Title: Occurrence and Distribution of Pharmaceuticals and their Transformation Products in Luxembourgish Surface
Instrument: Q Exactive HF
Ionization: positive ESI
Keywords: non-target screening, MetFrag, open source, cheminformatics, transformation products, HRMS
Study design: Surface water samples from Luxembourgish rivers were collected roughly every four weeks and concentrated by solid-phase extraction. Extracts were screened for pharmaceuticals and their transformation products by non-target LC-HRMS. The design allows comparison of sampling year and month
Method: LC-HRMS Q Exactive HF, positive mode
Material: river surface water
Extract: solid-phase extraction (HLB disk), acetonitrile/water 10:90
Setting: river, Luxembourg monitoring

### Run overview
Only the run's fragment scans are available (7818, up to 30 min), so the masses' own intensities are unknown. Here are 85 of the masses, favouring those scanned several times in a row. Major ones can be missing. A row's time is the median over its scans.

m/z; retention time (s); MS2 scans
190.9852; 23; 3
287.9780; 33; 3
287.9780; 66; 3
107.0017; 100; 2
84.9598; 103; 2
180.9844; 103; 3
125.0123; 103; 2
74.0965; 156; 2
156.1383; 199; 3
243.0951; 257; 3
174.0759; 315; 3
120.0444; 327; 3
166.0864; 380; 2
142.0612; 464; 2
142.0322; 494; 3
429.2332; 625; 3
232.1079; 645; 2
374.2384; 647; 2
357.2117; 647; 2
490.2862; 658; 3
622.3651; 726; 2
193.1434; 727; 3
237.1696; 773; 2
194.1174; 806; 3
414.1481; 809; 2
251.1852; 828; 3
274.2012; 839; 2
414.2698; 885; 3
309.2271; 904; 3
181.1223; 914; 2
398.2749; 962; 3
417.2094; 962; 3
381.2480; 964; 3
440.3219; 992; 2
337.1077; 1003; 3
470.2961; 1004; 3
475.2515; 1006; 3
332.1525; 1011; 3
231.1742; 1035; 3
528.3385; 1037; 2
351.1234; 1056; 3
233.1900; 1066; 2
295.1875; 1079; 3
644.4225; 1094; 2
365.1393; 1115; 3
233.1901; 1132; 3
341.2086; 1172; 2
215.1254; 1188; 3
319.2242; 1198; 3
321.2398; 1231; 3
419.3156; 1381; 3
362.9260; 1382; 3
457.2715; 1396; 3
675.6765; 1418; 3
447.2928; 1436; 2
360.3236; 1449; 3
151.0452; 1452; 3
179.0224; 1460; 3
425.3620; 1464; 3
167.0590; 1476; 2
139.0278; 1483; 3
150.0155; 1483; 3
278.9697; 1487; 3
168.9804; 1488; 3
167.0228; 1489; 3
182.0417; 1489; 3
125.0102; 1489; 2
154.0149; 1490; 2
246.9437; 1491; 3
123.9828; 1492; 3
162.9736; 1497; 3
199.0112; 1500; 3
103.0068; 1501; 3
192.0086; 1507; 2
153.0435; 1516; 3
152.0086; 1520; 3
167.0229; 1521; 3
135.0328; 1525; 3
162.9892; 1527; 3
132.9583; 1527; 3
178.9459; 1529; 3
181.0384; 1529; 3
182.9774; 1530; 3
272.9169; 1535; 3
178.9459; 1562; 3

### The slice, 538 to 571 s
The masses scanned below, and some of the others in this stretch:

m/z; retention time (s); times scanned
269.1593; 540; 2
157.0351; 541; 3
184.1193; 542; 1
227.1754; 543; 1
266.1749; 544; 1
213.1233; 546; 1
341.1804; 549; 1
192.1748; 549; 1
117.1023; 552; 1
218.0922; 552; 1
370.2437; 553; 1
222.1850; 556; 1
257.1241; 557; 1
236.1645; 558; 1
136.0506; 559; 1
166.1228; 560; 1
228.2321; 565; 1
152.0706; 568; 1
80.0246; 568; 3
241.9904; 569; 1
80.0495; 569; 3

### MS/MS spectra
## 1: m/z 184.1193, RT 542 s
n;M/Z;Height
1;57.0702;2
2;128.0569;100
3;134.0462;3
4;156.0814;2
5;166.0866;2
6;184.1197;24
C7H14N5O+; most likely C7H13N5O as [M+H]+. No structure assigned. Likely class: Triazines.
Structure candidates for C7H13N5O [M+H]+, most likely first: Terbutylazine-desethyl-2-hydroxy, CC(C)(C)Nc1nc(N)nc(O)n1: 0.30 | none of these: 0.70

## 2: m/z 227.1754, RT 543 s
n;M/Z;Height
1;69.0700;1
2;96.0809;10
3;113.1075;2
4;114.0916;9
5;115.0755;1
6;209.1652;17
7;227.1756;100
Composition C12H23N2O2+; not identified further.
Fragment ions: 227.1756 = C12H23N2O2+ precursor | 209.1652 = C12H21N2O+ loss of H2O | 115.0755 = C6H11O2+ loss of C6H12N2 | 114.0916 = C6H12NO+ loss of C6H11NO | 113.1075 = C6H13N2+ loss of C6H10O2 | 96.0809 = C6H10N+ loss of C6H13NO2 | 69.0700 = C5H9+ loss of C7H14N2O2

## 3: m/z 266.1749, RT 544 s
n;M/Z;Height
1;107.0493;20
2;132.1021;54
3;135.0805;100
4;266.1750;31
Composition C15H24NO3+; not identified further.
Fragment ions: 266.1750 = C15H24NO3+ precursor | 135.0805 = C9H11O+ loss of C6H13NO2 | 132.1021 = C6H14NO2+ loss of C9H10O | 107.0493 = C7H7O+ loss of C8H17NO2

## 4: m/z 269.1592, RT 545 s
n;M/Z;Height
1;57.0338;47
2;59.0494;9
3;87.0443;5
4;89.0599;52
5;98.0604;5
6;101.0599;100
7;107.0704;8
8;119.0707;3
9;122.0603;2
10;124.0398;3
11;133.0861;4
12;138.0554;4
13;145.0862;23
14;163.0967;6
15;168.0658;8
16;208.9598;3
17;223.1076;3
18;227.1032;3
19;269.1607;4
C11H25O7+; most likely C11H24O7 as [M+H]+. No structure assigned.
Structure candidates for C11H24O7 [M+H]+, most likely first: 1,3-bis[2-(2-hydroxyethoxy)ethoxy]propan-2-ol, OCCOCCOCC(O)COCCOCCO: 0.20 | OCCOCCOCC(CO)OCCOCCO (in silico): 0.04 | none of these: 0.76
Fragment ions: 269.1607 = C11H25O7+ precursor | 163.0967 = C7H15O4+ loss of C4H10O3 | 145.0862 = C7H13O3+ | 133.0861 = C6H13O3+ loss of C5H12O4 | 107.0704 = C4H11O3+ loss of C7H14O4 | 101.0599 = C5H9O2+ | 89.0599 = C4H9O2+ loss of C7H16O5 | 87.0443 = C4H7O2+ | 59.0494 = C3H7O+ | 57.0338 = C3H5O+

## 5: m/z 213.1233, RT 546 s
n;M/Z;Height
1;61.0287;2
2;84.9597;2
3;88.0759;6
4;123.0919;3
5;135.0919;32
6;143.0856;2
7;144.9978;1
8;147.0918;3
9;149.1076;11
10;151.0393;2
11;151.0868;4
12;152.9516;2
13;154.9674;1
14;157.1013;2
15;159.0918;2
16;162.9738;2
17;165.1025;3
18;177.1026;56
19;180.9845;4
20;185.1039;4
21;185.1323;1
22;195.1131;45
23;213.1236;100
C10H17N2O3+; most likely C10H16N2O3 as [M+H]+. No structure assigned. Likely class: Diazines.
Structure candidates for C10H16N2O3 [M+H]+, most likely first: Cc1cnc(C)c(CC(O)C(O)CO)n1 (in silico): 0.08 | 4-(5,6-dimethylpyrazin-2-yl)butane-1,2,3-triol, Cc1ncc(CC(O)C(O)CO)nc1C: 0.07 | Cc1cnc(CC(O)C(O)CO)c(C)n1 (in silico): 0.04 | none of these: 0.81
Fragment ions: 213.1236 = C10H17N2O3+ precursor | 195.1131 = C10H15N2O2+ loss of H2O | 177.1026 = C10H13N2O+ loss of 2 H2O | 165.1025 = C9H13N2O+ loss of CH4O2 | 151.0868 = C8H11N2O+ loss of C2H6O2 | 149.1076 = C9H13N2+ loss of CH2O2 + H2O | 147.0918 = C9H11N2+ | 135.0919 = C8H11N2+ loss of C2H6O3 | 123.0919 = C7H11N2+ loss of C3H6O3 | 88.0759 = C4H10NO+ loss of C6H7NO2 | 61.0287 = C2H5O2+ loss of C8H12N2O

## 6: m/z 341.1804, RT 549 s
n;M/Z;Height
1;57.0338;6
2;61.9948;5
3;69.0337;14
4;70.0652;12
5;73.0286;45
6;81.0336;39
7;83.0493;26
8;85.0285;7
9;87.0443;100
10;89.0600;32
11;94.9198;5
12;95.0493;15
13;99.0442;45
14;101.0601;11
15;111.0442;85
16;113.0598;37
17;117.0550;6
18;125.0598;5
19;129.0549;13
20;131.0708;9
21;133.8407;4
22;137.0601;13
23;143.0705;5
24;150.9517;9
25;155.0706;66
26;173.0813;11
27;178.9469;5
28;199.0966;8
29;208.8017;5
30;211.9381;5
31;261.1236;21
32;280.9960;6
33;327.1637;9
Low-mass fragments fit 173.0813 C8H13O4+, 155.0706 C8H11O3+, 137.0601 C8H9O2+, 131.0708 C6H11O3+, 129.0549 C6H9O3+, 117.0550 C5H9O3+, 113.0598 C6H9O2+, 111.0442 C6H7O2+, 101.0601 C5H9O2+, 99.0442 C5H7O2+, 95.0493 C6H7O+, 89.0600 C4H9O2+, 87.0443 C4H7O2+, 85.0285 C4H5O2+, 83.0493 C5H7O+, 81.0336 C5H5O+, 73.0286 C3H5O2+, 70.0652 C4H8N+, 69.0337 C4H5O+, 57.0338 C3H5O+. No formula scored well. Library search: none.

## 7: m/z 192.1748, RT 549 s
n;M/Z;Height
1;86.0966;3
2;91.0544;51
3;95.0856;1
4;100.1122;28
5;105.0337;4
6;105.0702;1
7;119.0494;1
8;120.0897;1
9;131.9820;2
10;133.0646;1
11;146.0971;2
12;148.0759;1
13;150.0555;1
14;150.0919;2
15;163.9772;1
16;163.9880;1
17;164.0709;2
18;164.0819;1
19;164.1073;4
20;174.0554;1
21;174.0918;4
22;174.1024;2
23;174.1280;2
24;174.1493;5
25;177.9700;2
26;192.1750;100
Ion formula probably C13H22N+. The call may need more than this one scan.
Fragment ions: 192.1750 = C13H22N+ precursor | 100.1122 = C6H14N+ loss of C7H8 | 91.0544 = C7H7+ loss of C6H15N | 86.0966 = C5H12N+ loss of C8H10

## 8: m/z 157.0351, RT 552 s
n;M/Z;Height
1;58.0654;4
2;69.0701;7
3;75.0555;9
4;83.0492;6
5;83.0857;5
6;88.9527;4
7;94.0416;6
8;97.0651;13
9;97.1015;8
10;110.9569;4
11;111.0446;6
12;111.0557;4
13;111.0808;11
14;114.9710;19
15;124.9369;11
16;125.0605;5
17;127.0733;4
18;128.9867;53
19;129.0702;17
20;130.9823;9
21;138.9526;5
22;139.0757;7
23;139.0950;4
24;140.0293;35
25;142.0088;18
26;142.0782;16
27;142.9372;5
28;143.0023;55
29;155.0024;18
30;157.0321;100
Ion formula probably C4H13O2S2+. This ion alone may not settle the call.

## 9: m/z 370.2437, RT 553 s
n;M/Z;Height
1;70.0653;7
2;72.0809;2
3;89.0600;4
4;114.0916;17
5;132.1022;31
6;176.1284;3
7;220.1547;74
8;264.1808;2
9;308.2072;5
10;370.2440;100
C16H36NO8+; most likely C16H35NO8 as [M+H]+. No structure assigned.
Structure candidates for C16H35NO8 [M+H]+, most likely first: OCCOCCNCCOCCOCCOCCOCCOCCO: 0.19 | OCCOCCOCCOCCNCCOCCOCCOCCO: 0.14 | OCCOCCOCCN(CCOCCO)CCOCCOCCO: 0.12 | OCCOCCOCCOCCN(CCOCCO)CCOCCO (in silico): 0.03 | none of these: 0.52
Fragment ions: 370.2440 = C16H36NO8+ precursor | 308.2072 = C14H30NO6+ loss of C2H6O2 | 220.1547 = C10H22NO4+ loss of C6H14O4 | 176.1284 = C8H18NO3+ loss of C8H18O5 | 132.1022 = C6H14NO2+ | 114.0916 = C6H12NO+ | 89.0600 = C4H9O2+ | 70.0653 = C4H8N+

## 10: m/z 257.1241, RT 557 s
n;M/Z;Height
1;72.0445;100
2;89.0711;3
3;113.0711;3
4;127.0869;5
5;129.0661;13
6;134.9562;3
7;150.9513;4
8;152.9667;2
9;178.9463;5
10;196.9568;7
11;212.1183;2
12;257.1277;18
Composition C10H17N4O4+; not identified further.
Fragment ions: 257.1277 = C10H17N4O4+ precursor | 129.0661 = C5H9N2O2+ loss of C5H8N2O2 | 127.0869 = C6H11N2O+ loss of C4H6N2O3 | 72.0445 = C3H6NO+ loss of C7H11N3O3

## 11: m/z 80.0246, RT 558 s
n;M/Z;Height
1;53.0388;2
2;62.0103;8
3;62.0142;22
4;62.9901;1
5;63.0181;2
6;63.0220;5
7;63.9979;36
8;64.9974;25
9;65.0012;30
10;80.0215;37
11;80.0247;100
Composition C2H7OS+; not identified further. The selected precursor is its M+1 isotope peak.

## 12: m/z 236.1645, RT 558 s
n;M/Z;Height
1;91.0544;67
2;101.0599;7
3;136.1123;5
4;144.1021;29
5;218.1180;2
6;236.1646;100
C14H22NO2+; most likely C14H22NO2 as [M]+. No structure assigned.
Structure candidates for C14H22NO2 [M]+, most likely first: C[N+](C)(CCCCC(=O)O)Cc1ccccc1 (in silico): 0.17 | none of these: 0.83
Fragment ions: 236.1646 = C14H22NO2+ precursor | 144.1021 = C7H14NO2+ loss of C7H8 | 136.1123 = C9H14N+ loss of C5H8O2 | 101.0599 = C5H9O2+ loss of C9H13N | 91.0544 = C7H7+ loss of C7H15NO2

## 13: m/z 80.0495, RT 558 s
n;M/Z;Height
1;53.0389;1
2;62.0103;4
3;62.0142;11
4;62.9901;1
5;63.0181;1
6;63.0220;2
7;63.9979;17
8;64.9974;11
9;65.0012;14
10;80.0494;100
Ion formula probably C5H6N+.

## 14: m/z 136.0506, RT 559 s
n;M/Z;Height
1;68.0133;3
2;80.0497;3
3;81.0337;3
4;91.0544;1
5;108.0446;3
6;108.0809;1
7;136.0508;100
C6H6N3O+; most likely C6H5N3O as [M+H]+. No structure assigned.
Structure candidates for C6H5N3O [M+H]+, most likely first: 4-Hydroxybenzotriazole, Oc1cccc2[nH]nnc12: 0.12 | 1H-benzotriazol-5-ol, Oc1ccc2[nH]nnc2c1: 0.06 | none of these: 0.82
Fragment ions: 136.0508 = C6H6N3O+ precursor | 81.0337 = C5H5O+ loss of CHN3 | 80.0497 = C5H6N+ loss of CN2O | 68.0133 = C3H2NO+ loss of C3H4N2

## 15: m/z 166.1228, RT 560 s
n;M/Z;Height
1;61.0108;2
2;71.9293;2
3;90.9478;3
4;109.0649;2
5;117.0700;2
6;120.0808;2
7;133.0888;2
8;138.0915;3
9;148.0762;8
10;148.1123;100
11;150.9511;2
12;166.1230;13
Composition C10H16NO+; not identified further.
Fragment ions: 166.1230 = C10H16NO+ precursor | 148.1123 = C10H14N+ loss of H2O

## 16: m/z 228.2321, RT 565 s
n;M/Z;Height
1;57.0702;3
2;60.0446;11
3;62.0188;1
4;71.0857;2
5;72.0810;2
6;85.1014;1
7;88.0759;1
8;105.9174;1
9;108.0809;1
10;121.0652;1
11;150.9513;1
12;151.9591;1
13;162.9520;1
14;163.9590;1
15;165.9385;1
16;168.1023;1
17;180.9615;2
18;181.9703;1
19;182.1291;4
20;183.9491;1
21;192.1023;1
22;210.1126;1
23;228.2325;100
C14H30NO+; most likely C14H29NO as [M+H]+. No structure assigned.
Structure candidates for C14H29NO [M+H]+, most likely first: N-dodecylacetamide, CCCCCCCCCCCCNC(C)=O: 0.48 | none of these: 0.52
Fragment ions: 228.2325 = C14H30NO+ precursor | 88.0759 = C4H10NO+ loss of C10H20 | 85.1014 = C6H13+ loss of C8H17NO | 72.0810 = C4H10N+ loss of C10H20O | 71.0857 = C5H11+ loss of C9H19NO | 60.0446 = C2H6NO+ loss of C12H24 | 57.0702 = C4H9+ loss of C10H21NO

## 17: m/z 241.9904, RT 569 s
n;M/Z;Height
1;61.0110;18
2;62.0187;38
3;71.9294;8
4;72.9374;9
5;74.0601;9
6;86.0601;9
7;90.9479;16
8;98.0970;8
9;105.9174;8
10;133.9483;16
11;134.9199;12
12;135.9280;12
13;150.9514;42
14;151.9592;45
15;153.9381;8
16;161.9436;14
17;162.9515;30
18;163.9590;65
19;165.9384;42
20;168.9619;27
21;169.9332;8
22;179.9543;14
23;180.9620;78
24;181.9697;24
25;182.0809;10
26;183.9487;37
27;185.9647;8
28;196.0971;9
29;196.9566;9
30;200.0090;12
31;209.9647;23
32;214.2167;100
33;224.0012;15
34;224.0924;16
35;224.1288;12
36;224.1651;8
Likely inorganic or metal-containing ion.

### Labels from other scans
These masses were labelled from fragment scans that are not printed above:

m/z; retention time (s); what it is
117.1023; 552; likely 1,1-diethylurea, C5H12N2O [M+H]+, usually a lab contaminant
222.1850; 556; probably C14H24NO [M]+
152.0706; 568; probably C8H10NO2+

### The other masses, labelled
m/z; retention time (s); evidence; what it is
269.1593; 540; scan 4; probably C11H24O7 [M+H]+
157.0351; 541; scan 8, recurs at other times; tentatively C4H13O2S2+ (perhaps background, or a peak's tail)
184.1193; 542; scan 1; probably C7H13N5O [M+H]+
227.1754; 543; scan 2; C12H23N2O2+
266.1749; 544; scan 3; C15H24NO3+
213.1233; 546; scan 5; probably C10H16N2O3 [M+H]+
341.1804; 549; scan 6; no label
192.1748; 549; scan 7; tentatively C13H22N+
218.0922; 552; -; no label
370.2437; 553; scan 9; probably C16H35NO8 [M+H]+
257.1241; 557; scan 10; C10H17N4O4+
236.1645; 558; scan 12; probably C14H22NO2 [M]+
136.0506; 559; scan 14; probably C6H5N3O [M+H]+
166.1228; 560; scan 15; C10H16NO+
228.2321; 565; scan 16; probably C14H29NO [M+H]+
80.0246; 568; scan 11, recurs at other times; perhaps an isotope peak of C2H7OS+ (perhaps background, or a peak's tail)
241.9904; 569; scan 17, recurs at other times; probably an inorganic or metal-containing ion (perhaps background, or a peak's tail)
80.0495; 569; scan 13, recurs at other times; tentatively C5H6N+ (perhaps background, or a peak's tail)